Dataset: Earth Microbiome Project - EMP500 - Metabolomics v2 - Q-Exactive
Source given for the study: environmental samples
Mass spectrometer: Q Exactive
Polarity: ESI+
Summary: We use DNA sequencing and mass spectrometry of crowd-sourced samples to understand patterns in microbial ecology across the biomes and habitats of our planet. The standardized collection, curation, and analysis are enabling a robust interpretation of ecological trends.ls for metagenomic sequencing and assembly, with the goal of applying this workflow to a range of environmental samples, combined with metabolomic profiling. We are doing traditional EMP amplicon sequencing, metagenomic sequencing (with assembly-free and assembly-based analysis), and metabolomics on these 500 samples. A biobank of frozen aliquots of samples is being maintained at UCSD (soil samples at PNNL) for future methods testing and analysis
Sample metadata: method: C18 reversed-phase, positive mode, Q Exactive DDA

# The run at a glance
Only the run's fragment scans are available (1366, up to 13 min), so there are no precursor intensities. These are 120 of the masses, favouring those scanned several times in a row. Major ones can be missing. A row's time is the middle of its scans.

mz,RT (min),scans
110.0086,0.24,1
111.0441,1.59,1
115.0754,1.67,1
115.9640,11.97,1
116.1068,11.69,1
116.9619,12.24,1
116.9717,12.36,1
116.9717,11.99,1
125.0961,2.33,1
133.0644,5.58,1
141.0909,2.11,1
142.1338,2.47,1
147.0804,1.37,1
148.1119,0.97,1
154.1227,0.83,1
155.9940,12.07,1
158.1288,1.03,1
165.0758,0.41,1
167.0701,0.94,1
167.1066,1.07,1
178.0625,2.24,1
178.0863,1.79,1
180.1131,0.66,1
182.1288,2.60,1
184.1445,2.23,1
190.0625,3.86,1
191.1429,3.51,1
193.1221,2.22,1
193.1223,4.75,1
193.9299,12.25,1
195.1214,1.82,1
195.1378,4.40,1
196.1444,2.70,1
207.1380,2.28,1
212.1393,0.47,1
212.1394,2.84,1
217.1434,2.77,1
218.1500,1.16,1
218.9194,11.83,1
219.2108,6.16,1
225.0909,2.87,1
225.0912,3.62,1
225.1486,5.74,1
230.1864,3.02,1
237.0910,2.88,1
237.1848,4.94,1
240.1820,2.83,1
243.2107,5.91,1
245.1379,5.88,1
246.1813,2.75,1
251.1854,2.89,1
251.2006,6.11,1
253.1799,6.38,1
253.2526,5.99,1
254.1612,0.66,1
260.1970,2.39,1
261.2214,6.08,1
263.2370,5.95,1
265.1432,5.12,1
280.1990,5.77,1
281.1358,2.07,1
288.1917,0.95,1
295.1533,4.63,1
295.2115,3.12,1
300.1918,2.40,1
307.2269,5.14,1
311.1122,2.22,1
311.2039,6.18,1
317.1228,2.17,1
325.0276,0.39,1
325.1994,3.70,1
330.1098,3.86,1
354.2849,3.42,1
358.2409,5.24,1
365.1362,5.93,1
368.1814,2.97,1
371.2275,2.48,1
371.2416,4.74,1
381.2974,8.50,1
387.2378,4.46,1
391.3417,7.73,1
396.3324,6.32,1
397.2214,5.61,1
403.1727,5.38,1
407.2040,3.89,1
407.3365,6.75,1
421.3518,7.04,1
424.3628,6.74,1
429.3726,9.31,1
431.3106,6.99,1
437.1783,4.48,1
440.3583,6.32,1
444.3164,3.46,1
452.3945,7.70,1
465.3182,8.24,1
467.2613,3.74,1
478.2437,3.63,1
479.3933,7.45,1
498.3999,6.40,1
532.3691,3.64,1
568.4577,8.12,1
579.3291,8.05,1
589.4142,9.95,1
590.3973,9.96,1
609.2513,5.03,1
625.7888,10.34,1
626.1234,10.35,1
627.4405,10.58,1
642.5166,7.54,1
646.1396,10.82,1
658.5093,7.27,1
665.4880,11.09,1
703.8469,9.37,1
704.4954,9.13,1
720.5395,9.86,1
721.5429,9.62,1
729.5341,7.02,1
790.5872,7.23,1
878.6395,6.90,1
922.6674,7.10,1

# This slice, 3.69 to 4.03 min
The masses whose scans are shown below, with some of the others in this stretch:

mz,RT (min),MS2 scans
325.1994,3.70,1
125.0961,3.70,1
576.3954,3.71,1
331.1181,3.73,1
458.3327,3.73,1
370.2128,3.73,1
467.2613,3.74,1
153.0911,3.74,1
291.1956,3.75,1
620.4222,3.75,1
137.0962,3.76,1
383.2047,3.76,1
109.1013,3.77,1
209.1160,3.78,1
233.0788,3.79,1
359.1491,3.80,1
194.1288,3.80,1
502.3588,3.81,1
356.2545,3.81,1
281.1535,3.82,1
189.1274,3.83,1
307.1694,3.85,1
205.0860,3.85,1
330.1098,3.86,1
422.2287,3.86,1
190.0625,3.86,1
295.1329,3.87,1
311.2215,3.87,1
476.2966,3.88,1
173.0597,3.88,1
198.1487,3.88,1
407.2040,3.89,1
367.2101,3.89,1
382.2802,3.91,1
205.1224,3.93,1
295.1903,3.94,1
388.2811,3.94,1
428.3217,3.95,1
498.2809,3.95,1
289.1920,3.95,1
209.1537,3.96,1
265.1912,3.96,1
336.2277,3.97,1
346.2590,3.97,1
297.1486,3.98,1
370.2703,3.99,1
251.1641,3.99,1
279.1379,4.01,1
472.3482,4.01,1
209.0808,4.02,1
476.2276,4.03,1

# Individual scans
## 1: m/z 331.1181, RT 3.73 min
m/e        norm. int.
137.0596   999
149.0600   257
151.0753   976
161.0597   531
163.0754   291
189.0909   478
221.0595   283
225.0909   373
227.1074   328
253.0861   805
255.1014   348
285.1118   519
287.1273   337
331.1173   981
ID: Ion formula C18H19O6+; adduct and structure open.
Peak assignments:
  137.0596 C8H9O2+
  149.0600 C9H9O2+
  151.0753 C9H11O2+
  161.0597 C10H9O2+
  163.0754 C10H11O2+
  189.0909 C12H13O2+
  221.0595 C15H9O2+
  225.0909 C15H13O2+
  227.1074 C15H15O2+
  253.0861 C16H13O3+ (loss of C2H6O3)
  255.1014 C16H15O3+ (loss of C2H4O3)
  285.1118 C17H17O4+ (loss of CH2O2)
  287.1273 C17H19O4+ (loss of CO2)
  331.1173 C18H19O6+ precursor

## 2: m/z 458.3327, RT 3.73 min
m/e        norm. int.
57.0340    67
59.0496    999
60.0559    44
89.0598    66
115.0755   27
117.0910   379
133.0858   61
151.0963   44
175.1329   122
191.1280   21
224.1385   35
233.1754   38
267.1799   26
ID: Likely formula C21H44O9 ([M+NH4]+, ion C21H48NO9+). Likely class: Organooxygen compounds.
Peak assignments:
  57.0340 C3H5O+
  59.0496 C3H7O+
  89.0598 C4H9O2+
  117.0910 C6H13O2+
  133.0858 C6H13O3+
  151.0963 C6H15O4+
  175.1329 C9H19O3+
Candidates for C21H44O9 [M+NH4]+, with the chance of each:
  CC(CO)OCC(C)OCC(C)OCC(C)OCC(C)OCCOCCOCCO (in silico) (0.16)
  CC(CO)OCC(C)OCC(C)OCC(C)OCC(C)OCC(C)OCC(O)CO (0.06)
  other (0.78)

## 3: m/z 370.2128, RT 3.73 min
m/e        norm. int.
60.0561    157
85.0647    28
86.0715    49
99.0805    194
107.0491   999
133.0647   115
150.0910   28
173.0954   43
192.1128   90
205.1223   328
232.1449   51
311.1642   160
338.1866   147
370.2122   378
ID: Tentative composition C21H28N3O3+.
Peak assignments:
  86.0715 C3H8N3+
  99.0805 C6H11O+
  107.0491 C7H7O+
  133.0647 C9H9O+
  173.0954 C12H13O+
  192.1128 C10H14N3O+
  205.1223 C13H17O2+
  232.1449 C13H18N3O+
  311.1642 C20H23O3+ (loss of CH5N3)
  338.1866 C20H24N3O2+ (loss of CH4O)
  370.2122 C21H28N3O3+ precursor

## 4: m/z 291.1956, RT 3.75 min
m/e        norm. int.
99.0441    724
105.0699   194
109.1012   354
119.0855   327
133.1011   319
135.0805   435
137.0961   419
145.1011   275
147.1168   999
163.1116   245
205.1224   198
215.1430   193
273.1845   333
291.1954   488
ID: Likely formula C18H26O3 ([M+H]+, ion C18H27O3+).
Peak assignments:
  99.0441 C5H7O2+
  105.0699 C8H9+
  109.1012 C8H13+
  119.0855 C9H11+
  133.1011 C10H13+
  135.0805 C9H11O+
  137.0961 C9H13O+
  145.1011 C11H13+
  147.1168 C11H15+
  163.1116 C11H15O+
  205.1224 C13H17O2+ (loss of C5H10O)
  215.1430 C15H19O+ (loss of C3H8O2)
  273.1845 C18H25O2+ (loss of H2O)
  291.1954 C18H27O3+ precursor

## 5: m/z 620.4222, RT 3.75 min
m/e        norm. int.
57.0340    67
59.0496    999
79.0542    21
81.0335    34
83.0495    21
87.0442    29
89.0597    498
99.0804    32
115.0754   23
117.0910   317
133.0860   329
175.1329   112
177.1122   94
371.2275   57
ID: Tentative composition C28H62NO13+. This spectrum alone may not be enough to confirm it.
Peak assignments:
  57.0340 C3H5O+
  59.0496 C3H7O+
  89.0597 C4H9O2+
  117.0910 C6H13O2+
  133.0860 C6H13O3+
  175.1329 C9H19O3+
  177.1122 C8H17O4+
  371.2275 C16H35O9+

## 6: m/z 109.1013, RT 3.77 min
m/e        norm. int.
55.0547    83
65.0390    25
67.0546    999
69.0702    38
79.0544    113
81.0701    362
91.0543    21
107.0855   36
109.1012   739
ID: Ion formula C8H13+; adduct and structure open.
Peak assignments:
  55.0547 C4H7+ (loss of C4H6)
  67.0546 C5H7+ (loss of C3H6)
  79.0544 C6H7+ (loss of C2H6)
  81.0701 C6H9+ (loss of C2H4)
  109.1012 C8H13+ precursor

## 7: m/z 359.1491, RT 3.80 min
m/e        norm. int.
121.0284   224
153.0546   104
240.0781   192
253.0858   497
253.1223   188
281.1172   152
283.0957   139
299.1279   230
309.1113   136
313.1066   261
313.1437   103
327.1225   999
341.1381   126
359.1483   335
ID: Likely formula C20H22O6 ([M+H]+, ion C20H23O6+). Likely class: 2-arylbenzofuran flavonoids.
Peak assignments:
  121.0284 C7H5O2+
  153.0546 C8H9O3+
  240.0781 C15H12O3+•
  253.0858 C16H13O3+
  253.1223 C17H17O2+
  281.1172 C18H17O3+ (loss of C2H6O3)
  283.0957 C17H15O4+ (loss of C3H8O2)
  299.1279 C18H19O4+ (loss of C2H4O2)
  309.1113 C19H17O4+
  313.1066 C18H17O5+ (loss of C2H6O)
  313.1437 C19H21O4+ (loss of CH2O2)
  327.1225 C19H19O5+ (loss of CH4O)
  341.1381 C20H21O5+ (loss of H2O)
  359.1483 C20H23O6+ precursor
Candidates for C20H22O6 [M+H]+, with the chance of each:
  COc1cc(-c2cc3cc(CCCO)cc(OC)c3o2)cc(OC)c1O (0.49)
  other (0.51)

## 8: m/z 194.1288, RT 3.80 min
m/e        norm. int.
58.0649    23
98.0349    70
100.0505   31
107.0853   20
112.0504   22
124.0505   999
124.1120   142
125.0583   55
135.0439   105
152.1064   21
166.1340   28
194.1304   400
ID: Ion formula C10H16N3O+; adduct and structure open.
Peak assignments:
  98.0349 C3H4N3O+ (loss of C7H12)
  124.0505 C5H6N3O+ (loss of C5H10)
  124.1120 C8H14N+ (loss of C2H2N2O)
  194.1304 C10H16N3O+ precursor

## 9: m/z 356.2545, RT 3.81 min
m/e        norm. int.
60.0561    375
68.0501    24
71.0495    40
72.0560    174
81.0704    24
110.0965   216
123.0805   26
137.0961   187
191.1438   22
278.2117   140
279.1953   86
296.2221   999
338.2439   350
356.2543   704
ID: Likely formula C18H33N3O4 ([M+H]+, ion C18H34N3O4+).
Peak assignments:
  110.0965 C7H12N+
  137.0961 C9H13O+
  278.2117 C17H28NO2+ (loss of CH6N2O2)
  279.1953 C17H27O3+ (loss of CH7N3O)
  296.2221 C17H30NO3+ (loss of CH4N2O)
  338.2439 C18H32N3O3+ (loss of H2O)
  356.2543 C18H34N3O4+ precursor

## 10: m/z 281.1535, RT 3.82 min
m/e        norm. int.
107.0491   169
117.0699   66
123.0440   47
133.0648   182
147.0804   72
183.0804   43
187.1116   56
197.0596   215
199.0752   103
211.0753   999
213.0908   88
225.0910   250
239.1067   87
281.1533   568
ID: Ion formula C19H21O2+; adduct and structure open.
Peak assignments:
  107.0491 C7H7O+
  117.0699 C9H9+
  123.0440 C7H7O2+
  133.0648 C9H9O+
  147.0804 C10H11O+
  183.0804 C13H11O+ (loss of C6H10O)
  187.1116 C13H15O+ (loss of C6H6O)
  197.0596 C13H9O2+ (loss of C6H12)
  199.0752 C13H11O2+ (loss of C6H10)
  211.0753 C14H11O2+ (loss of C5H10)
  213.0908 C14H13O2+ (loss of C5H8)
  225.0910 C15H13O2+ (loss of C4H8)
  239.1067 C16H15O2+ (loss of C3H6)
  281.1533 C19H21O2+ precursor

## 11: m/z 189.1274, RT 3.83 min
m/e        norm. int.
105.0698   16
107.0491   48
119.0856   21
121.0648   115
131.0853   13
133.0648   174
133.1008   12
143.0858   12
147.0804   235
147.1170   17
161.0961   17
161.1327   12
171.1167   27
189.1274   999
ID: Level 3: related to the [M+H-H2O]+ ion of a known compound, Cc1ccc2c(c1)C1(C(C)C)CCC2(C)OO1, with -C2H2 (-26.0157 Da). Ion formula C13H17O+. Treat the relationship as a lead only.
Peak assignments:
  105.0698 C8H9+ (loss of C5H8O)
  119.0856 C9H11+ (loss of C4H6O)
  121.0648 C8H9O+ (loss of C5H8)
  131.0853 C10H11+ (loss of C3H6O)
  133.0648 C9H9O+ (loss of C4H8)
  133.1008 C10H13+ (loss of C3H4O)
  147.0804 C10H11O+ (loss of C3H6)
  147.1170 C11H15+ (loss of C2H2O)
  161.0961 C11H13O+ (loss of C2H4)
  161.1327 C12H17+ (loss of CO)
  171.1167 C13H15+ (loss of H2O)
  189.1274 C13H17O+ precursor

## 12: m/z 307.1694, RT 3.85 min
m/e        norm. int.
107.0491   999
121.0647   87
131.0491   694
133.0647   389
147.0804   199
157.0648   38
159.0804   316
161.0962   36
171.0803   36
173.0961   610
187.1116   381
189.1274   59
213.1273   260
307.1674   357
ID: Ion formula C21H23O2+; adduct and structure open.
Peak assignments:
  107.0491 C7H7O+
  121.0647 C8H9O+
  131.0491 C9H7O+
  133.0647 C9H9O+
  147.0804 C10H11O+
  159.0804 C11H11O+
  173.0961 C12H13O+
  187.1116 C13H15O+
  189.1274 C13H17O+
  213.1273 C15H17O+ (loss of C6H6O)
  307.1674 C21H23O2+ precursor

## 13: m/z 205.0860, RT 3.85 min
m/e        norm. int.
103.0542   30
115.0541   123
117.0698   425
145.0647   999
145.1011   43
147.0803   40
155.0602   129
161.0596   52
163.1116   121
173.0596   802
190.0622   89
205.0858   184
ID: Ion formula C12H13O3+; adduct and structure open.
Peak assignments:
  115.0541 C9H7+ (loss of C3H6O3)
  117.0698 C9H9+ (loss of C3H4O3)
  145.0647 C10H9O+ (loss of C2H4O2)
  161.0596 C10H9O2+ (loss of C2H4O)
  173.0596 C11H9O2+ (loss of CH4O)
  205.0858 C12H13O3+ precursor

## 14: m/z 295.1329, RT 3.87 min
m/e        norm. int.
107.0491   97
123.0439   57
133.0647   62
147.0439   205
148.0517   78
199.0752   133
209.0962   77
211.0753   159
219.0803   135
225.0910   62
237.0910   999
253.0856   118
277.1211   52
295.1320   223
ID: Ion formula C19H19O3+; adduct and structure open.
Peak assignments:
  107.0491 C7H7O+
  123.0439 C7H7O2+
  133.0647 C9H9O+
  147.0439 C9H7O2+
  199.0752 C13H11O2+ (loss of C6H8O)
  209.0962 C15H13O+ (loss of C4H6O2)
  211.0753 C14H11O2+ (loss of C5H8O)
  219.0803 C16H11O+ (loss of C3H8O2)
  225.0910 C15H13O2+ (loss of C4H6O)
  237.0910 C16H13O2+ (loss of C3H6O)
  253.0856 C16H13O3+ (loss of C3H6)
  295.1320 C19H19O3+ precursor

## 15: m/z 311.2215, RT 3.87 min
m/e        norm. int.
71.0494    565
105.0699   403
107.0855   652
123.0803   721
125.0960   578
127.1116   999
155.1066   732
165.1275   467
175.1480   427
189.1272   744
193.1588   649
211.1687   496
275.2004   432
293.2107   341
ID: Ion formula C18H31O4+; adduct and structure open.
Peak assignments:
  71.0494 C4H7O+
  105.0699 C8H9+
  107.0855 C8H11+
  123.0803 C8H11O+
  125.0960 C8H13O+
  127.1116 C8H15O+
  155.1066 C9H15O2+
  165.1275 C11H17O+
  175.1480 C13H19+
  193.1588 C13H21O+
  211.1687 C13H23O2+
  275.2004 C18H27O2+ (loss of 2 H2O)
  293.2107 C18H29O3+ (loss of H2O)

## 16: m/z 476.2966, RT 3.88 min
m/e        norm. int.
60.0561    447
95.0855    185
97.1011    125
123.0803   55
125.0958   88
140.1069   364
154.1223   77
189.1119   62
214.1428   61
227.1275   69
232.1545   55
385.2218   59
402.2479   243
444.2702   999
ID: Likely formula C22H41N3O8 ([M+H]+, ion C22H42N3O8+).
Peak assignments:
  95.0855 C7H11+
  97.1011 C7H13+
  123.0803 C8H11O+
  125.0958 C8H13O+
  140.1069 C8H14NO+
  154.1223 C9H16NO+
  189.1119 C9H17O4+
  214.1428 C11H20NO3+
  227.1275 C12H19O4+
  232.1545 C11H22NO4+
  385.2218 C20H33O7+ (loss of C2H9N3O)
  402.2479 C20H36NO7+ (loss of C2H6N2O)
  444.2702 C21H38N3O7+ (loss of CH4O)

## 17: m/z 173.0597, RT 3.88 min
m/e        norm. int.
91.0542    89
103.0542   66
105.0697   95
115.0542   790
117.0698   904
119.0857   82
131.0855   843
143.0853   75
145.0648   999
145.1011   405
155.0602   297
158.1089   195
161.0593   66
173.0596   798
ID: Ion formula C11H9O2+; adduct and structure open.
Peak assignments:
  91.0542 C7H7+ (loss of C4H2O2)
  103.0542 C8H7+ (loss of C3H2O2)
  115.0542 C9H7+ (loss of C2H2O2)
  117.0698 C9H9+ (loss of C2O2)
  145.0648 C10H9O+ (loss of CO)
  173.0596 C11H9O2+ precursor
Candidates for C11H8O2 [M+H]+, with the chance of each:
  Menadione, CC1=CC(=O)c2ccccc2C1=O (0.07)
  8-methylnaphthalene-1,2-dione, Cc1cccc2c1C(=O)C(=O)C=C2 (0.05)
  6-methylnaphthalene-1,2-dione, Cc1ccc2c(c1)C=CC(=O)C2=O (0.03)
  other (0.85)

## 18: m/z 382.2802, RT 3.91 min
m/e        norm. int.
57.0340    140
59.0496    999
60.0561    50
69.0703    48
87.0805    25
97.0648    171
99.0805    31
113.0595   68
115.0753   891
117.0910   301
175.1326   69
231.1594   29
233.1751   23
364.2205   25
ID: Likely formula C18H36O7 ([M+NH4]+, ion C18H40NO7+). Likely class: Organooxygen compounds.
Peak assignments:
  57.0340 C3H5O+
  59.0496 C3H7O+
  69.0703 C5H9+
  97.0648 C6H9O+
  113.0595 C6H9O2+
  115.0753 C6H11O2+
  117.0910 C6H13O2+
  175.1326 C9H19O3+

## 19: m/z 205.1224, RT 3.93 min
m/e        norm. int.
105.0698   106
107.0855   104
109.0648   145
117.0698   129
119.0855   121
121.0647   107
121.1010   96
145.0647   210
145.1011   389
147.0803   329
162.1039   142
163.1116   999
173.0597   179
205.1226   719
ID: Ion formula C13H17O2+; adduct and structure open.
Peak assignments:
  105.0698 C8H9+
  107.0855 C8H11+ (loss of C5H6O2)
  109.0648 C7H9O+ (loss of C6H8O)
  117.0698 C9H9+ (loss of C4H8O2)
  119.0855 C9H11+ (loss of C4H6O2)
  121.0647 C8H9O+ (loss of C5H8O)
  121.1010 C9H13+ (loss of C4H4O2)
  145.0647 C10H9O+ (loss of C3H8O)
  145.1011 C11H13+ (loss of C2H4O2)
  147.0803 C10H11O+ (loss of C3H6O)
  162.1039 C11H14O+•
  163.1116 C11H15O+ (loss of C2H2O)
  205.1226 C13H17O2+ precursor

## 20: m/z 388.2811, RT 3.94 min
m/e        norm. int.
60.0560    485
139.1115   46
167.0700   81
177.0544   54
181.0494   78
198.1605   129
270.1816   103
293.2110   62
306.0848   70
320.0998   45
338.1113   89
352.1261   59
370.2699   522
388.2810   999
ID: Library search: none. Ranked ion formulas (unconfirmed): C19H38N3O5+ 0.85. If right, neutral C19H37N3O5, [M+H]+. Under C19H38N3O5+: peaks explained: 370.2699 C19H36N3O4+, 293.2110 C18H29O3+, 270.1816 C13H24N3O3+, 198.1605 C10H20N3O+, 181.0494 C9H9O4+, 177.0544 C10H9O3+, 167.0700 C9H11O3+, 139.1115 C9H15O+. Precursor loses H2O to 370.2699.

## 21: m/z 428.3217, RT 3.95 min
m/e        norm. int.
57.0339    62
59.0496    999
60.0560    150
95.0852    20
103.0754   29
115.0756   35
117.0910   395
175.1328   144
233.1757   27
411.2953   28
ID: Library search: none. No confident formula. Small ions: 117.0910 C6H13O2+, 59.0496 C3H7O+, 57.0339 C3H5O+.

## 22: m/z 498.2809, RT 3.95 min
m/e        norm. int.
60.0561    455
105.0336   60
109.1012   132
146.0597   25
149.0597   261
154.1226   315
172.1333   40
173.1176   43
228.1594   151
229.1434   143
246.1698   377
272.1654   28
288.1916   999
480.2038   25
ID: Tentative composition C24H40N3O8+.
Peak assignments:
  105.0336 C7H5O+
  109.1012 C8H13+
  149.0597 C9H9O2+
  154.1226 C9H16NO+
  172.1333 C9H18NO2+
  173.1176 C9H17O3+
  228.1594 C12H22NO3+
  229.1434 C12H21O4+
  246.1698 C12H24NO4+
  288.1916 C13H26N3O4+

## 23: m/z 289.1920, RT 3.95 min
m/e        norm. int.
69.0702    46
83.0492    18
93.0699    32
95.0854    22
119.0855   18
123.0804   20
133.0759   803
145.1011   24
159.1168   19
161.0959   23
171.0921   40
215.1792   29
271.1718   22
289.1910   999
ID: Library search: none. Ranked ion formulas (unconfirmed): C17H25N2O2+ 0.12. Small ions: 133.0759 C8H9N2+, 69.0702 C5H9+.

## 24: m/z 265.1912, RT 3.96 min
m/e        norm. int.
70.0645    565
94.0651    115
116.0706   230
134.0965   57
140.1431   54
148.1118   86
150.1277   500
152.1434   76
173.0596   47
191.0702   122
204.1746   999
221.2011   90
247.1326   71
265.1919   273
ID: Formula only (level 4): ion C15H25N2O2+; adduct uncertain.
Peak assignments:
  70.0645 C4H8N+
  94.0651 C6H8N+
  116.0706 C5H10NO2+
  134.0965 C9H12N+
  140.1431 C9H18N+
  148.1118 C10H14N+
  150.1277 C10H16N+
  152.1434 C10H18N+
  204.1746 C14H22N+ (loss of CH3NO2)
  221.2011 C14H25N2+ (loss of CO2)
  265.1919 C15H25N2O2+ precursor

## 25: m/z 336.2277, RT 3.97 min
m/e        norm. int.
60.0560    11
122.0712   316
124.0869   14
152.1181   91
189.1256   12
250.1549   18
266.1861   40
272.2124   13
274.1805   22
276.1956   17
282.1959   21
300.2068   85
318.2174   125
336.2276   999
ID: Likely formula C18H29N3O3 ([M+H]+, ion C18H30N3O3+).
Peak assignments:
  122.0712 C6H8N3+
  124.0869 C6H10N3+
  152.1181 C8H14N3+
  250.1549 C13H20N3O2+ (loss of C5H10O)
  266.1861 C14H24N3O2+ (loss of C4H6O)
  272.2124 C17H26N3+ (loss of CH2O2 + H2O)
  274.1805 C17H24NO2+ (loss of CH6N2O)
  276.1956 C17H26NO2+ (loss of CH4N2O)
  282.1959 C18H24N3+ (loss of 3 H2O)
  300.2068 C18H26N3O+ (loss of 2 H2O)
  318.2174 C18H28N3O2+ (loss of H2O)
  336.2276 C18H30N3O3+ precursor

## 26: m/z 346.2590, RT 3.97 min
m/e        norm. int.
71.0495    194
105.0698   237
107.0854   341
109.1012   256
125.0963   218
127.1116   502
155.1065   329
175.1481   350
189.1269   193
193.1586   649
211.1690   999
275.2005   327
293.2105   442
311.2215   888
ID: Likely formula C18H32O5 ([M+NH4]+, ion C18H36NO5+).
Peak assignments:
  71.0495 C4H7O+
  105.0698 C8H9+
  107.0854 C8H11+
  109.1012 C8H13+
  125.0963 C8H13O+
  127.1116 C8H15O+
  155.1065 C9H15O2+
  175.1481 C13H19+
  189.1269 C13H17O+
  211.1690 C13H23O2+
  275.2005 C18H27O2+
  293.2105 C18H29O3+ (loss of 2 H2O + NH3)
  311.2215 C18H31O4+ (loss of H2O + NH3)

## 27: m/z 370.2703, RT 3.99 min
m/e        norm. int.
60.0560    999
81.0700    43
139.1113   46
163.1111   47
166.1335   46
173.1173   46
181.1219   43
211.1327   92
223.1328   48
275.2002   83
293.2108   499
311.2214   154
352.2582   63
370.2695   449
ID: Level 4: C19H36N3O4+.
Peak assignments:
  81.0700 C6H9+
  139.1113 C9H15O+
  163.1111 C11H15O+
  166.1335 C9H16N3+
  173.1173 C9H17O3+
  181.1219 C11H17O2+
  211.1327 C12H19O3+
  223.1328 C13H19O3+
  275.2002 C18H27O2+
  293.2108 C18H29O3+ (loss of CH7N3O)
  311.2214 C18H31O4+ (loss of CH5N3)
  352.2582 C19H34N3O3+ (loss of H2O)
  370.2695 C19H36N3O4+ precursor

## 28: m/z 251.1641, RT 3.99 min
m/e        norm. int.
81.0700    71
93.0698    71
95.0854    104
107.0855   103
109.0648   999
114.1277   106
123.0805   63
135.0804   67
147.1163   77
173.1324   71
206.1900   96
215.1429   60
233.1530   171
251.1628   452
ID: Ion formula C15H23O3+; adduct and structure open.
Peak assignments:
  81.0700 C6H9+
  93.0698 C7H9+
  95.0854 C7H11+
  107.0855 C8H11+
  109.0648 C7H9O+
  123.0805 C8H11O+
  135.0804 C9H11O+
  147.1163 C11H15+
  173.1324 C13H17+ (loss of C2H6O3)
  215.1429 C15H19O+ (loss of 2 H2O)
  233.1530 C15H21O2+ (loss of H2O)
  251.1628 C15H23O3+ precursor

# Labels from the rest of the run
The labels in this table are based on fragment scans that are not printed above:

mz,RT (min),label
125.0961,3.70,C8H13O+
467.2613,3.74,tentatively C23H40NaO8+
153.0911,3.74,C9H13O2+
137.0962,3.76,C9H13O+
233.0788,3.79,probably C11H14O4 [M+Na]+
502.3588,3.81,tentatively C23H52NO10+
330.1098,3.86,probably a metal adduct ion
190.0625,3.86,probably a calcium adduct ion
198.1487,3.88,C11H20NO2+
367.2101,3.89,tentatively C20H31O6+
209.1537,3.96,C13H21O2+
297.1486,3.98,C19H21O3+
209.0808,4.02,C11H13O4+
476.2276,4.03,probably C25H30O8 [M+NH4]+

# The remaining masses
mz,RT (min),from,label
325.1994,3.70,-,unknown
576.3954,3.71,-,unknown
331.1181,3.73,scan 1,C18H19O6+
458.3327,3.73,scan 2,probably C21H44O9 [M+NH4]+
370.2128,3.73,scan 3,tentatively C21H28N3O3+
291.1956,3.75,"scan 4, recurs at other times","probably C18H26O3 [M+H]+ (perhaps background, or a peak's tail)"
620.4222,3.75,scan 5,tentatively C28H62NO13+
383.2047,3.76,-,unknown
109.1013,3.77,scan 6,C8H13+
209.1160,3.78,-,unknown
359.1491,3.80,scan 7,probably C20H22O6 [M+H]+
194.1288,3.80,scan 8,C10H16N3O+
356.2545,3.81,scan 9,probably C18H33N3O4 [M+H]+
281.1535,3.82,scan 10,C19H21O2+
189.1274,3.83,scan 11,C13H17O+
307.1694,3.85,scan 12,C21H23O2+
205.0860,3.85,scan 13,C12H13O3+
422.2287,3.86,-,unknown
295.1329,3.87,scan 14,C19H19O3+
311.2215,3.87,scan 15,C18H31O4+
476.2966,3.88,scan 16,probably C22H41N3O8 [M+H]+
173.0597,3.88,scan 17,C11H9O2+
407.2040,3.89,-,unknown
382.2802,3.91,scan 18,probably C18H36O7 [M+NH4]+
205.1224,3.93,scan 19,C13H17O2+
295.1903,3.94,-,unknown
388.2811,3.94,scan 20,unknown
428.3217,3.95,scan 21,unknown
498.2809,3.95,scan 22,tentatively C24H40N3O8+
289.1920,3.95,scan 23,unknown
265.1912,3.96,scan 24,C15H25N2O2+
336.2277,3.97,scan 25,probably C18H29N3O3 [M+H]+
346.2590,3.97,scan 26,probably C18H32O5 [M+NH4]+
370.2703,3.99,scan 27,C19H36N3O4+
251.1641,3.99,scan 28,C15H23O3+
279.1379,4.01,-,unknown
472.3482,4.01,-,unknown